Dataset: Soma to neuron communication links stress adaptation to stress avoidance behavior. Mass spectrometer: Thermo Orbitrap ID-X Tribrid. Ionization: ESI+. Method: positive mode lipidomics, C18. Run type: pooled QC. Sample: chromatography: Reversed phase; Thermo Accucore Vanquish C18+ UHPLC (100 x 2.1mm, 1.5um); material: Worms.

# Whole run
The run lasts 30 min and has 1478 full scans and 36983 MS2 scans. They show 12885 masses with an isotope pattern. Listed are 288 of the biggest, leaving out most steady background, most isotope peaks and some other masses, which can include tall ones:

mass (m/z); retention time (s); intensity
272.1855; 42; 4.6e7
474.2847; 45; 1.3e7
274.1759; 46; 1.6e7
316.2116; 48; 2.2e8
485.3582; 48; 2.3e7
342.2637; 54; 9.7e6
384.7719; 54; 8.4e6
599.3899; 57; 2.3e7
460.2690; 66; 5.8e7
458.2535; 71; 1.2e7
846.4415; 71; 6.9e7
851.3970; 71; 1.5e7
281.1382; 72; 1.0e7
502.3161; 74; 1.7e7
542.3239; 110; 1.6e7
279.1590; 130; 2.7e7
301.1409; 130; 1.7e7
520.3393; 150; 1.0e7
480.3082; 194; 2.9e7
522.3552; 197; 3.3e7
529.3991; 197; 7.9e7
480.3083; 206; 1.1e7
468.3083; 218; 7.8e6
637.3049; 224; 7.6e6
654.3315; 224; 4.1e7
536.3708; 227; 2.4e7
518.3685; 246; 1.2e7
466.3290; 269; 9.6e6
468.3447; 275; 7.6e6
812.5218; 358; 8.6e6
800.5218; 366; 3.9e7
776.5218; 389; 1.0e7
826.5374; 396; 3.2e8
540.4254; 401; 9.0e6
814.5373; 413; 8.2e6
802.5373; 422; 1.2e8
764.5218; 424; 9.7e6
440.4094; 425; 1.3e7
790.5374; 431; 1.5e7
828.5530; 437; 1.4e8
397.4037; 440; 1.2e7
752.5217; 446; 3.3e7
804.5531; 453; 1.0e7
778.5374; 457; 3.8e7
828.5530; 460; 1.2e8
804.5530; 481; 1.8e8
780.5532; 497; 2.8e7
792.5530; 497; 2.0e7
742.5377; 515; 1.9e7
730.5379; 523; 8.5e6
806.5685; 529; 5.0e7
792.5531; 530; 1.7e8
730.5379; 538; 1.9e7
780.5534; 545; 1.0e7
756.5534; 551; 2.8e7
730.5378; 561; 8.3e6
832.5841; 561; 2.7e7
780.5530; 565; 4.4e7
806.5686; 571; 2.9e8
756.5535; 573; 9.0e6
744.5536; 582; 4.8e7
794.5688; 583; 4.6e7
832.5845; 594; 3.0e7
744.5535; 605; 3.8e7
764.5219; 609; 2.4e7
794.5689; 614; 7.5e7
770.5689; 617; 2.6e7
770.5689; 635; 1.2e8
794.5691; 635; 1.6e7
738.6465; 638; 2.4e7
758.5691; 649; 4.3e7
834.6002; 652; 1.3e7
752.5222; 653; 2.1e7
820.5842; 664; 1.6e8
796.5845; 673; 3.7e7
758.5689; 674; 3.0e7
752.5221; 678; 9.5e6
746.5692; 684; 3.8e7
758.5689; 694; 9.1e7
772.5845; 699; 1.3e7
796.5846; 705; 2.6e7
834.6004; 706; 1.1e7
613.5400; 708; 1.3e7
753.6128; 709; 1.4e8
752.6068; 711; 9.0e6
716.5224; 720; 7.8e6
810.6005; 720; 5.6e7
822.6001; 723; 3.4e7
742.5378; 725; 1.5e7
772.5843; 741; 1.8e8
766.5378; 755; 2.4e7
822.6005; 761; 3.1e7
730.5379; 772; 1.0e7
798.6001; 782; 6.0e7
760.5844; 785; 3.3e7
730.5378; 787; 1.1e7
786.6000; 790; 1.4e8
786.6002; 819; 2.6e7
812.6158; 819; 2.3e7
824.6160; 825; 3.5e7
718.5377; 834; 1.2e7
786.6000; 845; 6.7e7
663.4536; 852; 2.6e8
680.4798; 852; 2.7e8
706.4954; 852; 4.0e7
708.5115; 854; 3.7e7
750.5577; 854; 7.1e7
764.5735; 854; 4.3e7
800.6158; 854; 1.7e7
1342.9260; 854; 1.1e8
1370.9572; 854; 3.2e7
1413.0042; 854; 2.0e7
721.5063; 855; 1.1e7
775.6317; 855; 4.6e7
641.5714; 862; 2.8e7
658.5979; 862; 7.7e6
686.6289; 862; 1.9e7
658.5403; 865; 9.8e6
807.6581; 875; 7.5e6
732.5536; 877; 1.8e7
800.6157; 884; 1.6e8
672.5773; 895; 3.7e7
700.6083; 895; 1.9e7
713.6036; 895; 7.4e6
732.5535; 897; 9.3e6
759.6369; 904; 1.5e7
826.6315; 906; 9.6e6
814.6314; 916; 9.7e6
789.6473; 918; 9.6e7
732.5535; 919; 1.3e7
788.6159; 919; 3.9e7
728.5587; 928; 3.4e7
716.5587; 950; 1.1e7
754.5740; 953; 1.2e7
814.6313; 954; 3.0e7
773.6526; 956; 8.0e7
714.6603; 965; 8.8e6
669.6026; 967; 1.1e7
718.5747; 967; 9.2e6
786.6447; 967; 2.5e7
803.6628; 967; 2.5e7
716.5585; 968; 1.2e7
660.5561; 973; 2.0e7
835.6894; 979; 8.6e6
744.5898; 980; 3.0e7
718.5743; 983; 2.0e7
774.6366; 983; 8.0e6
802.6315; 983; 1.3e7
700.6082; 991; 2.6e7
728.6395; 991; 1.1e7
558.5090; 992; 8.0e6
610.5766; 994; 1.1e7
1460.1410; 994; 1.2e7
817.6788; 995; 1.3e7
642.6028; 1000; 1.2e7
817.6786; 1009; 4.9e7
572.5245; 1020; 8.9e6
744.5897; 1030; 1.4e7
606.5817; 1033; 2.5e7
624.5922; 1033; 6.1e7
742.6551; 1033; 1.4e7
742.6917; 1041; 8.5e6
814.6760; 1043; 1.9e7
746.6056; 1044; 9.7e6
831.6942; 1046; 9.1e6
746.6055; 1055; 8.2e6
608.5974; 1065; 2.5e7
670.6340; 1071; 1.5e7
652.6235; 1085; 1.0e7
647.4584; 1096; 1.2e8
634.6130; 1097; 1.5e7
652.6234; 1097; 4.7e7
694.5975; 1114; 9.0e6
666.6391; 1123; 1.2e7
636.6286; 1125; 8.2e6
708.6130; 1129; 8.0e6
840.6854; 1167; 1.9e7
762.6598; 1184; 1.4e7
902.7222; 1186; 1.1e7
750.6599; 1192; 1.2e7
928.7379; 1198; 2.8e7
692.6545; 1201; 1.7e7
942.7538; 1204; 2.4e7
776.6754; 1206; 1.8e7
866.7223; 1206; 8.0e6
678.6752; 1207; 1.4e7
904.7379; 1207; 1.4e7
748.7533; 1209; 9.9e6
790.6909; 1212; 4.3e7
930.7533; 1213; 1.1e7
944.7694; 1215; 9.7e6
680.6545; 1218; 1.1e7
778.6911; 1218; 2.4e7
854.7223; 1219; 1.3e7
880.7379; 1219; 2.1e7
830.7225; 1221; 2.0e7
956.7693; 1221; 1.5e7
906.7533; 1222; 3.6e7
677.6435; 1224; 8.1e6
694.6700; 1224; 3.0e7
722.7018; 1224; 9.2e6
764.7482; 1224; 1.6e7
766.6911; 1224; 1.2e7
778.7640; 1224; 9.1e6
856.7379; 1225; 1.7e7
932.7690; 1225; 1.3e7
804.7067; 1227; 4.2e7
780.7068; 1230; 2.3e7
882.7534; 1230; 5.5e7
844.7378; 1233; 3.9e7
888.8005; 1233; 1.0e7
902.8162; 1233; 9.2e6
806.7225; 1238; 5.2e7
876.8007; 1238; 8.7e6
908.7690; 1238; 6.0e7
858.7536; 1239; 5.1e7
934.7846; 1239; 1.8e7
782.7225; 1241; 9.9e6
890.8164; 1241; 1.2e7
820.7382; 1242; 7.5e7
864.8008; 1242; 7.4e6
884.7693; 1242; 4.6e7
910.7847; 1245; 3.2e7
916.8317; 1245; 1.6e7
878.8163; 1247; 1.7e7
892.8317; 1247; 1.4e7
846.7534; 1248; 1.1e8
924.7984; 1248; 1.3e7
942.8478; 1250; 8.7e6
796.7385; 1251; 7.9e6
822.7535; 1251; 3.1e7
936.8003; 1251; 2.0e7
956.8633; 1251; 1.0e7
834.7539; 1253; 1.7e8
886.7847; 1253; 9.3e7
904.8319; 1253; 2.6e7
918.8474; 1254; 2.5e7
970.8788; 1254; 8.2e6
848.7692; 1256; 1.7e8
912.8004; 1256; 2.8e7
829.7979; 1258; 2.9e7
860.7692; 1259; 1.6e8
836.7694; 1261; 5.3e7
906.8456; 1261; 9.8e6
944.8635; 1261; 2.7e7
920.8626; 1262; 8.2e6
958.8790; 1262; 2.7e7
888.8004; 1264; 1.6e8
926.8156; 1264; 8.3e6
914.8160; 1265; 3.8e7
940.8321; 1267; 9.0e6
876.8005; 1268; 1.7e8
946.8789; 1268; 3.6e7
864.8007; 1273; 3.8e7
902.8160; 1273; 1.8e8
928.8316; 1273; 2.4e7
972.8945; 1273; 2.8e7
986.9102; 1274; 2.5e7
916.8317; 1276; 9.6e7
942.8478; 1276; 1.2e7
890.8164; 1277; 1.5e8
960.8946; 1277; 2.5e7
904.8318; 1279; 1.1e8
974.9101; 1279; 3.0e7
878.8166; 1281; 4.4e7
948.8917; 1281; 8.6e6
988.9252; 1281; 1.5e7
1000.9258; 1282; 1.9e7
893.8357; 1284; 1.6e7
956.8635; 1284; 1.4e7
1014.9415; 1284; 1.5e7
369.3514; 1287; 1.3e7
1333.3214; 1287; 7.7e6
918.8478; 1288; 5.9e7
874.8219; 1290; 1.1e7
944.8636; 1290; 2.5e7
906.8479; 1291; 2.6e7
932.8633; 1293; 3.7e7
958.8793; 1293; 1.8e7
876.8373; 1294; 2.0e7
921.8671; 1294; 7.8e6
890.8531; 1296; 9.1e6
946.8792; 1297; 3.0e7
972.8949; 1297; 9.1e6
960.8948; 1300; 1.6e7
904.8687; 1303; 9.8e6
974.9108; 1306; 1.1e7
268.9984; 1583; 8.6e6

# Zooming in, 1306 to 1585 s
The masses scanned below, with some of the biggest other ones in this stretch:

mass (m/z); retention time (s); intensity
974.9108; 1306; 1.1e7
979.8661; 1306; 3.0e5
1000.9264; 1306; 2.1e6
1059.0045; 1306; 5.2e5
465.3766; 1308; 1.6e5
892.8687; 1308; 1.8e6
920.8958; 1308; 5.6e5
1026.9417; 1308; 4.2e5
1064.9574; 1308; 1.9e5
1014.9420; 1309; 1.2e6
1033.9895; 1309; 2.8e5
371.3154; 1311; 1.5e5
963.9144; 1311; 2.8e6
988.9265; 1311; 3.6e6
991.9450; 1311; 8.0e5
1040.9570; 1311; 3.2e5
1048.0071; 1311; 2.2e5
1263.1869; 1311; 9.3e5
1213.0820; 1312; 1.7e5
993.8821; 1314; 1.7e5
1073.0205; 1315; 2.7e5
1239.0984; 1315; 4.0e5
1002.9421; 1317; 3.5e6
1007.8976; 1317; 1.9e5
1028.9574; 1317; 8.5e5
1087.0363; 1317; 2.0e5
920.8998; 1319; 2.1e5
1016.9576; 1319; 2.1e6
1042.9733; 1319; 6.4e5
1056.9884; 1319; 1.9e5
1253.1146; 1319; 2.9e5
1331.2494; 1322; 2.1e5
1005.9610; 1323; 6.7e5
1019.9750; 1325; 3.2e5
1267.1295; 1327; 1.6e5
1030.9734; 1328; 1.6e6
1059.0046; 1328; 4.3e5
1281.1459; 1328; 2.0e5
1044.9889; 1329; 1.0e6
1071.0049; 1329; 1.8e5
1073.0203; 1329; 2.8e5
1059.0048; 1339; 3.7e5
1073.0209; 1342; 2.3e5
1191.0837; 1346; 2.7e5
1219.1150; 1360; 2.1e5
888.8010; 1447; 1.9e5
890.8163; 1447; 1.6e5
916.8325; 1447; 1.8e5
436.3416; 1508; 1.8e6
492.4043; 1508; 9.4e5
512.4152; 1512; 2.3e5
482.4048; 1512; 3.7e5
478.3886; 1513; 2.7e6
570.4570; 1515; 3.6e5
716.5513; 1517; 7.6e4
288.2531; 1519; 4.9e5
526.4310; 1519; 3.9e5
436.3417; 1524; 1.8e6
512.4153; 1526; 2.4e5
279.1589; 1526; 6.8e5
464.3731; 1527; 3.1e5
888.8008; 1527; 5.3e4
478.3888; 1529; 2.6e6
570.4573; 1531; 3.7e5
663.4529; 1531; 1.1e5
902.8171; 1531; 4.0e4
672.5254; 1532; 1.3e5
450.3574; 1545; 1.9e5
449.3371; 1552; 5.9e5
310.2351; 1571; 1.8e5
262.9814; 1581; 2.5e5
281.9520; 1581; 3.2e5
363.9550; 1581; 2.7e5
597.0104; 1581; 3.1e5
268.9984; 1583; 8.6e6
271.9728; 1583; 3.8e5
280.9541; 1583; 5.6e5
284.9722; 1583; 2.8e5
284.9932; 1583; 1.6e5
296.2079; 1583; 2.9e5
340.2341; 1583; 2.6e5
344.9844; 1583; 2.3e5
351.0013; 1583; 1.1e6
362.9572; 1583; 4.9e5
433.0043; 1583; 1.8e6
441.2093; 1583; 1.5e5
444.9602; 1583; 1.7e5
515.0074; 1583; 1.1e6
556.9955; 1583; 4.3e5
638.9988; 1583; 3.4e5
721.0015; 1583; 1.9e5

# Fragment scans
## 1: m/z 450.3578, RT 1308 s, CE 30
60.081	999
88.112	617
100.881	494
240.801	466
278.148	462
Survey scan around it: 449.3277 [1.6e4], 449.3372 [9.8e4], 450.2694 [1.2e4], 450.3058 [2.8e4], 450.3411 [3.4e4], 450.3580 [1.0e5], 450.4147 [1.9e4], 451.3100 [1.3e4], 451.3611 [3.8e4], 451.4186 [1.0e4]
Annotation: Ion formula probably C27H48NO4+. A better scan would help confirm this. (p = 0.83)

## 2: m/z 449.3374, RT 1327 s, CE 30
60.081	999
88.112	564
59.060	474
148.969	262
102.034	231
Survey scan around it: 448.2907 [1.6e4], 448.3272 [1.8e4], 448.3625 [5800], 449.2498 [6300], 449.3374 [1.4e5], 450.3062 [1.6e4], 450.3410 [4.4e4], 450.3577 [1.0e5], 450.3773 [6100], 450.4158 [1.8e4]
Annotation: Ion formula probably C26H45N2O4+. A better scan would help confirm this. (p = 0.78)

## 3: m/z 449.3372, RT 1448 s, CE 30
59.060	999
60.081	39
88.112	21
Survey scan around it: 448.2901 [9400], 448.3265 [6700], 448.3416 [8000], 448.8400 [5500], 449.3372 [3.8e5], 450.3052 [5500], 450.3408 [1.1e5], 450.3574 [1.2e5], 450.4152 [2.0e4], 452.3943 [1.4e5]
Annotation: Ion formula probably C26H45N2O4+. (p = 0.77)

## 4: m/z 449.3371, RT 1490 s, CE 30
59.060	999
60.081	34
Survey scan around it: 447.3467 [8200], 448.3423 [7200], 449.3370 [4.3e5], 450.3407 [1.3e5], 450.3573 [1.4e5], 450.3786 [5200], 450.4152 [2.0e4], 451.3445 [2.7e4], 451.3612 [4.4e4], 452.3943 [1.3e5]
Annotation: Ion formula probably C26H45N2O4+. A better scan would help confirm this. (p = 0.87)

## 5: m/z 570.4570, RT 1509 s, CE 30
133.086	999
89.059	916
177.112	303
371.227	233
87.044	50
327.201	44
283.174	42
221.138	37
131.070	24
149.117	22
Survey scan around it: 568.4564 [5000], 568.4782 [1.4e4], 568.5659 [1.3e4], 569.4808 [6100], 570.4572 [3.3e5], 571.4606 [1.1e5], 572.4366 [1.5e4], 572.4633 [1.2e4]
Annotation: Assigned ions: 371.227 C16H35O9+, 327.201 C14H31O8+, 177.112 C8H17O4+, 133.086 C6H13O3+, 89.059 C4H9O2+, 87.044 C4H7O2+. Likely formula C29H60O9 ([M+NH4]+, ion C29H64NO9+). (p = 0.96).
Candidates for C29H60O9 [M+NH4]+, with the chance of each: 0.26 CCCCCCCCCCCC(C)OCCOCCOCCOCCOCCOCCOCCOCCO; 0.14 CCCCCCCCCCCCCOCCOCCOCCOCCOCCOCCOCCOCCO; 0.04 CCCCCCCCCCC(CC)OCCOCCOCCOCCOCCOCCOCCOCCO (in silico); 0.03 CCCCCCC(CCCCCC)OCCOCCOCCOCCOCCOCCOCCOCCO (in silico); 0.53 not listed

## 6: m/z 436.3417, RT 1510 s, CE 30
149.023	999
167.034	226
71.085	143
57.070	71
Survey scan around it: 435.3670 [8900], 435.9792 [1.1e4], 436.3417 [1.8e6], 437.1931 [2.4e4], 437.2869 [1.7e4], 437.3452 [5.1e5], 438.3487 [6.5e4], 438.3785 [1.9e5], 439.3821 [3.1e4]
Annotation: Fragments: 167.034 C8H7O4+, 149.023 C8H5O3+, 71.085 C5H11+. Likely formula C26H42O4 ([M+NH4]+, ion C26H46NO4+). (p = 0.96) Likely class: Benzene and substituted derivatives.

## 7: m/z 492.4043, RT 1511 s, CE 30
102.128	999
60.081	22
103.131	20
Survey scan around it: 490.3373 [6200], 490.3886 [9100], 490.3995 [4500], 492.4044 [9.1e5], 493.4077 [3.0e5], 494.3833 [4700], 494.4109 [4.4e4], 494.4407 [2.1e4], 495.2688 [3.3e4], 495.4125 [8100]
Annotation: Ion formula probably C30H54NO4+. (p = 0.51)

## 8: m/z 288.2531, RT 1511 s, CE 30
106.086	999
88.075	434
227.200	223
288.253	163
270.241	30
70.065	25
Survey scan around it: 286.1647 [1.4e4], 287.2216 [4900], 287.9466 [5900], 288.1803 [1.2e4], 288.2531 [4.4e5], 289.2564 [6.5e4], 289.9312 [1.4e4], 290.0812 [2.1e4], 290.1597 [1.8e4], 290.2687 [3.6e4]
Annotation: C16H33NO3, seen as [M+H]+. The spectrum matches Lauryl diethanolamide, CCCCCCCCCCCC(=O)N(CCO)CCO (MSI level 2). Chain isomers are possible.

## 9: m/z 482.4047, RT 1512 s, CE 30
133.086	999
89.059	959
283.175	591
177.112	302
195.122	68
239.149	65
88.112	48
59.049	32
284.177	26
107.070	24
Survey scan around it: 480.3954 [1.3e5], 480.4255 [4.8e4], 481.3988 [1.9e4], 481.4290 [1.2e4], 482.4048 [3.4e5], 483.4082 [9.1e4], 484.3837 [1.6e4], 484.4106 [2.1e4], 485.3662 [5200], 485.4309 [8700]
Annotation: Fragments: 283.175 C12H27O7+, 239.149 C10H23O6+, 195.122 C8H19O5+. Likely formula C25H52O7 ([M+NH4]+, ion C25H56NO7+). (p = 0.93).
Candidates for C25H52O7 [M+NH4]+, with the chance of each: 0.28 CCCCCCCCCCCCCOCCOCCOCCOCCOCCOCCO; 0.06 CCCCCCCCCCCC(C)OCCOCCOCCOCCOCCOCCO (in silico); 0.66 not listed

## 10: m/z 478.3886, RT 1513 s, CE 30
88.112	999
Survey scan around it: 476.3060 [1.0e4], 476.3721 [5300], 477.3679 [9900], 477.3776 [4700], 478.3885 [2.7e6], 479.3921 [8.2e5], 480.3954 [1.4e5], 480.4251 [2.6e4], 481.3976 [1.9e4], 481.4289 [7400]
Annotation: Composition C29H52NO4+; not identified further. (p = 0.91) Likely class: Steroids and steroid derivatives.

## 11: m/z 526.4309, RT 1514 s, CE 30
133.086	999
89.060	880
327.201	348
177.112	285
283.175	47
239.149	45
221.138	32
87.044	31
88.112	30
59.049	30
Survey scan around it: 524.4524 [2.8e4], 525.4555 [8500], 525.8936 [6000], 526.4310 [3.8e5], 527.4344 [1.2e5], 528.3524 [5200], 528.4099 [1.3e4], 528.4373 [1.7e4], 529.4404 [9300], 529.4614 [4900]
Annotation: Assigned ions: 327.201 C14H31O8+, 283.175 C12H27O7+, 239.149 C10H23O6+. Likely formula C27H56O8 ([M+NH4]+, ion C27H60NO8+). (p = 0.99). Likely class: Organooxygen compounds.
Candidates for C27H56O8 [M+NH4]+, with the chance of each: 0.19 CCCCCCCCCCCCCOCCOCCOCCOCCOCCOCCOCCO; 0.10 CCCCCCCCCCCC(C)OCCOCCOCCOCCOCCOCCOCCO (in silico); 0.71 not listed

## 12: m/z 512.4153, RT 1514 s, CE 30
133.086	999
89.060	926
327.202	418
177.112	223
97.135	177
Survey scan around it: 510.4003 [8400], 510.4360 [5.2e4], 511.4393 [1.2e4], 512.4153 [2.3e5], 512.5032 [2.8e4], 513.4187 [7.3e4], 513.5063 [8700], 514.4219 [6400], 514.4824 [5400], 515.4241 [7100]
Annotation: Assigned ions: 133.086 C6H13O3+, 89.060 C4H9O2+. Likely formula C26H54O8 ([M+NH4]+, ion C26H58NO8+). (p = 0.96) Likely class: Organooxygen compounds.

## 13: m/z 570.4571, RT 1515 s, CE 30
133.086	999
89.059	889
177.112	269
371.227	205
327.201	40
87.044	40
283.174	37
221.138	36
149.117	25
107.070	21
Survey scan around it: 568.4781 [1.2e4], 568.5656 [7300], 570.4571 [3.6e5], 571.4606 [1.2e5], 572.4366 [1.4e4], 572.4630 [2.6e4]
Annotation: Assigned product ions: 371.227 C16H35O9+, 327.201 C14H31O8+, 177.112 C8H17O4+, 133.086 C6H13O3+, 89.059 C4H9O2+. Likely formula C29H60O9 ([M+NH4]+, ion C29H64NO9+). (p = 0.96). Likely class: Organooxygen compounds.
Candidates for C29H60O9 [M+NH4]+, with the chance of each: 0.26 CCCCCCCCCCCC(C)OCCOCCOCCOCCOCCOCCOCCOCCO; 0.14 CCCCCCCCCCCCCOCCOCCOCCOCCOCCOCCOCCOCCO; 0.04 CCCCCCCCCCC(CC)OCCOCCOCCOCCOCCOCCOCCOCCO (in silico); 0.03 CCCCCCC(CCCCCC)OCCOCCOCCOCCOCCOCCOCCOCCO (in silico); 0.53 not listed

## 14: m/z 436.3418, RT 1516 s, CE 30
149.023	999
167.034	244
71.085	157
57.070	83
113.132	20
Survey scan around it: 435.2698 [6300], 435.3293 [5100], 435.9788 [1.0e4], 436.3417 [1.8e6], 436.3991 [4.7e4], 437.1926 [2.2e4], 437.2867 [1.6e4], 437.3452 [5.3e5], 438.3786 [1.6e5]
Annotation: Likely formula C26H42O4 ([M+NH4]+, ion C26H46NO4+). (p = 0.96) Likely class: Benzene and substituted derivatives.

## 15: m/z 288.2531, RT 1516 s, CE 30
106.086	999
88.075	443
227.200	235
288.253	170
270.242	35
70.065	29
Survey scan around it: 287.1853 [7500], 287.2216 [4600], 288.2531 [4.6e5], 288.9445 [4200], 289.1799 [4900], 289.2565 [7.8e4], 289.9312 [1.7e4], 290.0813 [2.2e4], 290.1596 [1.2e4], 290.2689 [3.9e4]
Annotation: [M+H]+, C16H33NO3, CCCCCCCCCCCC(=O)N(CCO)CCO, Lauryl diethanolamide [level 2] Branching and double-bond position are not determined by this spectrum. (Lipids and lipid-like molecules / Fatty Acyls)

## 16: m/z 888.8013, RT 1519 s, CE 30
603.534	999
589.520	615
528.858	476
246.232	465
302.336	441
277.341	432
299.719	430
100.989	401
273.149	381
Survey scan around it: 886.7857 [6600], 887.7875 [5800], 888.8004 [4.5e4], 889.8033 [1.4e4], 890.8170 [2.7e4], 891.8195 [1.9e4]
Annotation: Fragments: 603.534 C39H71O4+, 589.520 C38H69O4+. Lipid: TG 53:3 (C56H102O6, [M+NH4]+). Only the total of carbons and double bonds is known.

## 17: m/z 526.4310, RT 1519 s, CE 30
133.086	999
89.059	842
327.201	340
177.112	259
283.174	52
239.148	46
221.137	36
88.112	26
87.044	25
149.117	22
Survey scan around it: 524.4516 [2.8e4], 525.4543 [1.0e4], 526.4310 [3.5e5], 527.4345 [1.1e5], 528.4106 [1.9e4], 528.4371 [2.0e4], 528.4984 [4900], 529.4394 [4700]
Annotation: Peaks explained: 327.201 C14H31O8+, 283.174 C12H27O7+. Likely formula C27H56O8 ([M+NH4]+, ion C27H60NO8+). (p = 0.99). Likely class: Organooxygen compounds.
Candidates for C27H56O8 [M+NH4]+, with the chance of each: 0.19 CCCCCCCCCCCCCOCCOCCOCCOCCOCCOCCOCCO; 0.10 CCCCCCCCCCCC(C)OCCOCCOCCOCCOCCOCCOCCO (in silico); 0.71 not listed

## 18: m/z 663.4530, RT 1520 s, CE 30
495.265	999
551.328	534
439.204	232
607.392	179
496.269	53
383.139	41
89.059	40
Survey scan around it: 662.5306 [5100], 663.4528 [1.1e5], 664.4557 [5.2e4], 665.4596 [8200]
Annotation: Peaks explained: 551.328 C34H48O4P+, 495.265 C30H40O4P+, 439.204 C26H32O4P+, 383.139 C22H24O4P+. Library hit: Tris(2,4-di-tert-butylphenyl)phosphate; C42H63O4P; [M+H]+; CC(C)(C)c1ccc(OP(=O)(Oc2ccc(C(C)(C)C)cc2C(C)(C)C)Oc2ccc(C(C)(C)C)cc2C(C)(C)C)c(C(C)(C)C)c1. A positional isomer or stereoisomer could give the same spectrum. Compound class: Organic acids and derivatives > Organic phosphoric acids and derivatives.

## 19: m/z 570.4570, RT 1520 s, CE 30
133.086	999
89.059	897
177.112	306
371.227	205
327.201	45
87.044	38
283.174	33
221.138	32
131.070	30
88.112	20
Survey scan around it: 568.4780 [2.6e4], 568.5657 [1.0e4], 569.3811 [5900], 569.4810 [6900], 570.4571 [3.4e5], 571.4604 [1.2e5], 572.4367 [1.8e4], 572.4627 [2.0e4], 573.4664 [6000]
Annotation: Assigned product ions: 371.227 C16H35O9+, 177.112 C8H17O4+, 133.086 C6H13O3+, 89.059 C4H9O2+. Likely formula C29H60O9 ([M+NH4]+, ion C29H64NO9+). (p = 0.96). Likely class: Organooxygen compounds.
Candidates for C29H60O9 [M+NH4]+, with the chance of each: 0.26 CCCCCCCCCCCC(C)OCCOCCOCCOCCOCCOCCOCCOCCO; 0.14 CCCCCCCCCCCCCOCCOCCOCCOCCOCCOCCOCCOCCO; 0.04 CCCCCCCCCCC(CC)OCCOCCOCCOCCOCCOCCOCCOCCO (in silico); 0.03 CCCCCCC(CCCCCC)OCCOCCOCCOCCOCCOCCOCCOCCO (in silico); 0.53 not listed

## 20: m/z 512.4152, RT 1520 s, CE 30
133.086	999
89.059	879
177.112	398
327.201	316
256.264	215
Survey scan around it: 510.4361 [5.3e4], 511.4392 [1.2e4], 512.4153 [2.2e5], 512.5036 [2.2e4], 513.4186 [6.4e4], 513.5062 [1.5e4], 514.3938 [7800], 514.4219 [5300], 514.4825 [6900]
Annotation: Composition C26H58NO8+; not identified further. (p = 0.99) Likely class: Organooxygen compounds.

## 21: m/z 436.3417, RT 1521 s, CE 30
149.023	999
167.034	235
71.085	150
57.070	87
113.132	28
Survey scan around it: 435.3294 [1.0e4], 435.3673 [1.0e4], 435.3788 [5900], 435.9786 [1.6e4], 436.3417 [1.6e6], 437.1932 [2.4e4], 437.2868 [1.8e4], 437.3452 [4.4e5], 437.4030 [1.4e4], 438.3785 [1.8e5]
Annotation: Likely formula C26H42O4 ([M+NH4]+, ion C26H46NO4+). (p = 0.95) Likely class: Benzene and substituted derivatives.

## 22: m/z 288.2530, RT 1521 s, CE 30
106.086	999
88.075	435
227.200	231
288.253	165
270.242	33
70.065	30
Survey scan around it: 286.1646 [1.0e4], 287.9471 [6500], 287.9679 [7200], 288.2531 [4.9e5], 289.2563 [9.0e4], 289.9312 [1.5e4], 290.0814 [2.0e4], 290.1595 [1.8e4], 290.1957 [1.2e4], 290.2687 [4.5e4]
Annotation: Assigned ions: 106.086 C4H12NO2+, 88.075 C4H10NO+. Neutral formula C16H33NO3 ([M+H]+); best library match Lauryl diethanolamide, SMILES CCCCCCCCCCCC(=O)N(CCO)CCO. The spectrum does not place double bonds or branches. Class: Fatty Acyls.

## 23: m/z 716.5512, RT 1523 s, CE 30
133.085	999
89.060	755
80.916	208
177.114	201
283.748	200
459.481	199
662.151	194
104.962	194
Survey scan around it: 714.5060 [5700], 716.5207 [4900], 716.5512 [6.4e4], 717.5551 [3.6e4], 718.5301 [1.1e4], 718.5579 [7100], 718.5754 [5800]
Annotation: Composition C36H78NO12+; not identified further. (p = 0.92)

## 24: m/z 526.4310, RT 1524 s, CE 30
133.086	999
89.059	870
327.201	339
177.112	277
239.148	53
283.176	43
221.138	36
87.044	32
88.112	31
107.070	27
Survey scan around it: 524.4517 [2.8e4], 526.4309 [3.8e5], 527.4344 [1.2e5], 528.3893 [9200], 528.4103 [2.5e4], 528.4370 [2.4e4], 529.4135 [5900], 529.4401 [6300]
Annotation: Likely formula C27H56O8 ([M+NH4]+, ion C27H60NO8+). (p = 0.99). Likely class: Organooxygen compounds.
Candidates for C27H56O8 [M+NH4]+, with the chance of each: 0.19 CCCCCCCCCCCCCOCCOCCOCCOCCOCCOCCOCCO; 0.10 CCCCCCCCCCCC(C)OCCOCCOCCOCCOCCOCCOCCO (in silico); 0.71 not listed

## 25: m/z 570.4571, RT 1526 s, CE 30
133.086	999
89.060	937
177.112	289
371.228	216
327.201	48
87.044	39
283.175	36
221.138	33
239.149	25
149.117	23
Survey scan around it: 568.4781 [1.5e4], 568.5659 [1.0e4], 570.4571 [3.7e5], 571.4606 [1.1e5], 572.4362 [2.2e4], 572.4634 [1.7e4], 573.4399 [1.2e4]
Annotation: Assigned ions: 177.112 C8H17O4+, 133.086 C6H13O3+, 89.060 C4H9O2+. Likely formula C29H60O9 ([M+NH4]+, ion C29H64NO9+). (p = 0.96). Likely class: Organooxygen compounds.
Candidates for C29H60O9 [M+NH4]+, with the chance of each: 0.26 CCCCCCCCCCCC(C)OCCOCCOCCOCCOCCOCCOCCOCCO; 0.14 CCCCCCCCCCCCCOCCOCCOCCOCCOCCOCCOCCOCCO; 0.04 CCCCCCCCCCC(CC)OCCOCCOCCOCCOCCOCCOCCOCCO (in silico); 0.03 CCCCCCC(CCCCCC)OCCOCCOCCOCCOCCOCCOCCOCCO (in silico); 0.53 not listed

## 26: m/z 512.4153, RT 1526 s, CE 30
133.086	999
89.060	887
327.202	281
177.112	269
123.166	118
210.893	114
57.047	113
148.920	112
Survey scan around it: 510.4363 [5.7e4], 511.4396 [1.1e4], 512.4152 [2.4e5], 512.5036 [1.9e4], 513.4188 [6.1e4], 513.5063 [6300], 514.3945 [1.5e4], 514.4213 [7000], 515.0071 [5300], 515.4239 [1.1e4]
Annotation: Assigned product ions: 327.202 C14H31O8+, 177.112 C8H17O4+, 133.086 C6H13O3+, 89.060 C4H9O2+. Likely formula C26H54O8 ([M+NH4]+, ion C26H58NO8+). (p = 0.95) Likely class: Organooxygen compounds.

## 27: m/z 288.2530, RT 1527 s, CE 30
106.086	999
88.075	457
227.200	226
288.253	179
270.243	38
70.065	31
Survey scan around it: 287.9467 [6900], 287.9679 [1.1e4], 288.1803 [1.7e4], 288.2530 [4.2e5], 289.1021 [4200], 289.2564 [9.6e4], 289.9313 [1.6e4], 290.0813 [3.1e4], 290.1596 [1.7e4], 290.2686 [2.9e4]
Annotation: Assigned product ions: 227.200 C14H27O2+, 106.086 C4H12NO2+, 88.075 C4H10NO+. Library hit: Lauryl diethanolamide; C16H33NO3; [M+H]+; CCCCCCCCCCCC(=O)N(CCO)CCO. Chain, branch and double-bond positions are not determined.

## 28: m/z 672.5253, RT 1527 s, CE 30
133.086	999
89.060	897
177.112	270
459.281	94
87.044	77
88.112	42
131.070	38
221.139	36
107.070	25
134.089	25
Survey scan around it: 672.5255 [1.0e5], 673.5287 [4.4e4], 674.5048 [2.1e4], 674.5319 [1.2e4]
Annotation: Fragments: 133.086 C6H13O3+, 89.060 C4H9O2+. Likely formula C34H70O11 ([M+NH4]+, ion C34H74NO11+). (p = 0.92). Likely class: Organooxygen compounds.
Candidates for C34H70O11 [M+NH4]+, with the chance of each: 0.28 CCCCCCCCCCCCCCOCCOCCOCCOCCOCCOCCOCCOCCOCCOCCO; 0.05 CCCCCCCCCCCCC(C)OCCOCCOCCOCCOCCOCCOCCOCCOCCOCCO (in silico); 0.67 not listed

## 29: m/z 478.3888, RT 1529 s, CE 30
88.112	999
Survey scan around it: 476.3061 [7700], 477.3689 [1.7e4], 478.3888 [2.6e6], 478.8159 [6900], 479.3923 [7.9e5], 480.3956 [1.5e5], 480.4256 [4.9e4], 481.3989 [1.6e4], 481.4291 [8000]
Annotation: Composition C29H52NO4+; not identified further. (p = 0.92)

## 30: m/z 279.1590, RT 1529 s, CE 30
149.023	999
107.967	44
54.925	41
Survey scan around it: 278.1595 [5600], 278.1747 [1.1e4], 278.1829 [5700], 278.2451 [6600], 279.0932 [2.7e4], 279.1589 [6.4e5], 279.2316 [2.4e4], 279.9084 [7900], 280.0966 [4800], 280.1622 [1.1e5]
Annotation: Composition C16H23O4+; not identified further. (p = 1.00). Likely class: Benzene and substituted derivatives.
Candidates for C16H22O4 [M+H]+, with the chance of each: 0.24 Dibutyl phthalate, CCCCOC(=O)c1ccccc1C(=O)OCCCC; 0.04 Octyl hydrogen phthalate, CCCCCCCCOC(=O)c1ccccc1C(=O)O; 0.04 Diisobutyl phthalate, CC(C)COC(=O)c1ccccc1C(=O)OCC(C)C; 0.68 not listed

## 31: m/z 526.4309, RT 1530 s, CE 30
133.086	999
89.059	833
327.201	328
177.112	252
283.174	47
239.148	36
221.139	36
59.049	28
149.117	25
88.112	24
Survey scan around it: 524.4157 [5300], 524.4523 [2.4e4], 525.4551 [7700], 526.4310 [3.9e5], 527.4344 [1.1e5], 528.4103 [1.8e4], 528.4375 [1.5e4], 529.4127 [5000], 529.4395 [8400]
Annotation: Assigned product ions: 327.201 C14H31O8+, 283.174 C12H27O7+. Likely formula C27H56O8 ([M+NH4]+, ion C27H60NO8+). (p = 0.99). Likely class: Organooxygen compounds.
Candidates for C27H56O8 [M+NH4]+, with the chance of each: 0.19 CCCCCCCCCCCCCOCCOCCOCCOCCOCCOCCOCCO; 0.10 CCCCCCCCCCCC(C)OCCOCCOCCOCCOCCOCCOCCO (in silico); 0.71 not listed

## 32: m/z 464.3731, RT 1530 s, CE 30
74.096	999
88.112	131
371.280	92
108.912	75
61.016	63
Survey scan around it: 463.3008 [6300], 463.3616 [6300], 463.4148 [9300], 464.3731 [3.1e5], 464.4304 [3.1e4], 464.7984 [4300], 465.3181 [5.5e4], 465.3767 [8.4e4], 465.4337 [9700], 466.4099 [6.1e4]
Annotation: Fragments: 88.112 C5H14N+, 74.096 C4H12N+. Composition C28H50NO4+; not identified further. (p = 0.92)

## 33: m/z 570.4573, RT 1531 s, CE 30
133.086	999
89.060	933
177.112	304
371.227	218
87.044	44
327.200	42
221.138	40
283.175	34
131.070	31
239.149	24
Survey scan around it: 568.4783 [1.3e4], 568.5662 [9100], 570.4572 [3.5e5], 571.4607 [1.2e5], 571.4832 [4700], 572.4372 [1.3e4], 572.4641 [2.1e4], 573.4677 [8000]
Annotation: Assigned product ions: 133.086 C6H13O3+, 89.060 C4H9O2+. Likely formula C29H60O9 ([M+NH4]+, ion C29H64NO9+). (p = 0.96). Likely class: Organooxygen compounds.
Candidates for C29H60O9 [M+NH4]+, with the chance of each: 0.26 CCCCCCCCCCCC(C)OCCOCCOCCOCCOCCOCCOCCOCCO; 0.14 CCCCCCCCCCCCCOCCOCCOCCOCCOCCOCCOCCOCCO; 0.04 CCCCCCCCCCC(CC)OCCOCCOCCOCCOCCOCCOCCOCCO (in silico); 0.03 CCCCCCC(CCCCCC)OCCOCCOCCOCCOCCOCCOCCOCCO (in silico); 0.53 not listed

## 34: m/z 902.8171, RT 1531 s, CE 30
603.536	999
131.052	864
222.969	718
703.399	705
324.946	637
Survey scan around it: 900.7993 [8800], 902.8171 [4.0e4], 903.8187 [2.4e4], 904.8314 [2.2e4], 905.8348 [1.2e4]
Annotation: Lipid: TG 54:3 (C57H104O6, [M+NH4]+). Only the total of carbons and double bonds is known.

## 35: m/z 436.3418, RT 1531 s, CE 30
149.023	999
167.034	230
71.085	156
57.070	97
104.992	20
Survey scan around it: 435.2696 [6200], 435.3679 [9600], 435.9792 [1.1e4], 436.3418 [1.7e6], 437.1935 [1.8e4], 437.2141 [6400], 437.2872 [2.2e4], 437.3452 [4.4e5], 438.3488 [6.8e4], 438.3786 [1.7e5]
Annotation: Assigned ions: 167.034 C8H7O4+, 149.023 C8H5O3+, 71.085 C5H11+, 57.070 C4H9+. Likely formula C26H42O4 ([M+NH4]+, ion C26H46NO4+). (p = 0.96) Likely class: Benzene and substituted derivatives.

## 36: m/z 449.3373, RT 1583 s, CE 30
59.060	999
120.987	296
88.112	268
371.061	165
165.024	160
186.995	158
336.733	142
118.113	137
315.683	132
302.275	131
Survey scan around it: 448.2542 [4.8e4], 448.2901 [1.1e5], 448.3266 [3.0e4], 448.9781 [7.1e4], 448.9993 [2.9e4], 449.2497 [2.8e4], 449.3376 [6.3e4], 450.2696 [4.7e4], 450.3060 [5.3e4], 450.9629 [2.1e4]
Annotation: Ion formula probably C26H45N2O4+. A better scan would help confirm this. Some main peaks are unassigned, so the spectrum may be mixed. The spectrum may be mixed.

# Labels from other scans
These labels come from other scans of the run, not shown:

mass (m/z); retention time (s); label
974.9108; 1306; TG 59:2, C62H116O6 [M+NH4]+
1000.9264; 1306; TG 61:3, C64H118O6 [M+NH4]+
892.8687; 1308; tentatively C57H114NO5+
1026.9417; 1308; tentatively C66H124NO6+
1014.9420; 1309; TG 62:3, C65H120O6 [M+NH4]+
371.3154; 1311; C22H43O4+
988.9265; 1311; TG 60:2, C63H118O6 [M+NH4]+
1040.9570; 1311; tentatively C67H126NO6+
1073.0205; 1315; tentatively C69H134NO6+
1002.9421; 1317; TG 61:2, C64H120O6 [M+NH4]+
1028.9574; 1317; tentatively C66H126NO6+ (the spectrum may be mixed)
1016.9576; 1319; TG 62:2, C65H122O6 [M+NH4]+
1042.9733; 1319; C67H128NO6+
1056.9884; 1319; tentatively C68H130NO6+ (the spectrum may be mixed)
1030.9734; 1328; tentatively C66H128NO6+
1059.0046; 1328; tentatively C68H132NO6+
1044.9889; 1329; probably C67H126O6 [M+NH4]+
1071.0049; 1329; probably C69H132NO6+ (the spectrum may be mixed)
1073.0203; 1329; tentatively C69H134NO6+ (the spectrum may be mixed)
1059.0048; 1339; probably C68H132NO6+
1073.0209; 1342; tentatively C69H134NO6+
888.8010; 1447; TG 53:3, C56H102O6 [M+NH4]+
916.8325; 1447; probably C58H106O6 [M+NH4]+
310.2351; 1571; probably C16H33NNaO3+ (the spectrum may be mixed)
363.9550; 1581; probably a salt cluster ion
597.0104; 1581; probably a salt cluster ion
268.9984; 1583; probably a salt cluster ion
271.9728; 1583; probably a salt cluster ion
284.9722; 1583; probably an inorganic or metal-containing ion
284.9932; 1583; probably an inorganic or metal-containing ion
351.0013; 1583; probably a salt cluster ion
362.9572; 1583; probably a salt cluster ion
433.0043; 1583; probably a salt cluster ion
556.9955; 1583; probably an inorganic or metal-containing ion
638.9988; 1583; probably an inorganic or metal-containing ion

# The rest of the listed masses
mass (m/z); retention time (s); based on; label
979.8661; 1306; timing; probably [M+Na]+ of the molecule that gives 974.9108 (TG 59:2)
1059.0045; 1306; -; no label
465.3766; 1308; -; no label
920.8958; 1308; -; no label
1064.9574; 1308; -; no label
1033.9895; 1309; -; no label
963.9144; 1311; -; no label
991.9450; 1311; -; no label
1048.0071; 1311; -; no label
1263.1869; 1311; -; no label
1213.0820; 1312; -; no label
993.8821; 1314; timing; probably [M+Na]+ of the molecule that gives 988.9265 (TG 60:2)
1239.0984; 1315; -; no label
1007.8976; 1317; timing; probably [M+Na]+ of the molecule that gives 1002.9421 (TG 61:2)
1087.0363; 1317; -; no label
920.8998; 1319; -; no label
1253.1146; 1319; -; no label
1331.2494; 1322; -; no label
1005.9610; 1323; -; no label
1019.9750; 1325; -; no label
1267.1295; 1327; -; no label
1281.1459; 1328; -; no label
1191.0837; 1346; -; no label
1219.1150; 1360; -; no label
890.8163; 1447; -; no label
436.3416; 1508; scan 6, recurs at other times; probably C26H42O4 [M+NH4]+ (perhaps background, or a peak's tail)
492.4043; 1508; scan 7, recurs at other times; tentatively C30H54NO4+ (perhaps background, or a peak's tail)
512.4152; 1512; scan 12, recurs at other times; probably C26H54O8 [M+NH4]+ (perhaps background, or a peak's tail)
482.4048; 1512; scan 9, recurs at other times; probably C25H52O7 [M+NH4]+ (perhaps background, or a peak's tail)
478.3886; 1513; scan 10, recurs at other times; C29H52NO4+ (perhaps background, or a peak's tail)
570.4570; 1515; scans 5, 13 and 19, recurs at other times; probably C29H60O9 [M+NH4]+ (perhaps background, or a peak's tail)
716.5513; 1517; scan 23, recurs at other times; C36H78NO12+ (perhaps background, or a peak's tail)
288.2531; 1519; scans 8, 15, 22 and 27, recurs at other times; putatively Lauryl diethanolamide or an isomer, C16H33NO3 [M+H]+, usually a lab contaminant (perhaps background, or a peak's tail)
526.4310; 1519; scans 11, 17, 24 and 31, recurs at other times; probably C27H56O8 [M+NH4]+ (perhaps background, or a peak's tail)
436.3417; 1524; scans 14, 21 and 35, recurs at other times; probably C26H42O4 [M+NH4]+ (perhaps background, or a peak's tail)
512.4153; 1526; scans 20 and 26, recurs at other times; probably C26H54O8 [M+NH4]+ (perhaps background, or a peak's tail)
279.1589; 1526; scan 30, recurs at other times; C16H23O4+ (perhaps background, or a peak's tail)
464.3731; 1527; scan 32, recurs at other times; C28H50NO4+ (perhaps background, or a peak's tail)
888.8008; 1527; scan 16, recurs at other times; TG 53:3, C56H102O6 [M+NH4]+ (perhaps background, or a peak's tail)
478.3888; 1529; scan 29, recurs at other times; C29H52NO4+ (perhaps background, or a peak's tail)
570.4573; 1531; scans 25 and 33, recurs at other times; probably C29H60O9 [M+NH4]+ (perhaps background, or a peak's tail)
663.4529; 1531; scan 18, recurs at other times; putatively Tris(2,4-di-tert-butylphenyl)phosphate, C42H63O4P [M+H]+, usually a lab contaminant (perhaps background, or a peak's tail)
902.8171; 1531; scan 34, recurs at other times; TG 54:3, C57H104O6 [M+NH4]+ (perhaps background, or a peak's tail)
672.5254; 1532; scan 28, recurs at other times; probably C34H70O11 [M+NH4]+ (perhaps background, or a peak's tail)
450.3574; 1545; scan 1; tentatively C27H48NO4+
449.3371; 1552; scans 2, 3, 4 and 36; tentatively C26H45N2O4+
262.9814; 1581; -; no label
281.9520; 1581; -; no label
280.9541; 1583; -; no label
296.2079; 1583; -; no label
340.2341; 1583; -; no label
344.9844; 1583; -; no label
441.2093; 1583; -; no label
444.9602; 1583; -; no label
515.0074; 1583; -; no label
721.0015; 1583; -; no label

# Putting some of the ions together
- At 1306 s, 2 masses probably come from one molecule, TG 59:2 (C62H116O6): 974.9108 [M+NH4]+ and 979.8661 [M+Na]+.
- At 1311 s, 2 masses probably come from one molecule, TG 60:2 (C63H118O6): 988.9265 [M+NH4]+ and 993.8821 [M+Na]+.
- At 1317 s, 2 masses probably come from one molecule, TG 61:2 (C64H120O6): 1002.9421 [M+NH4]+ and 1007.8976 [M+Na]+.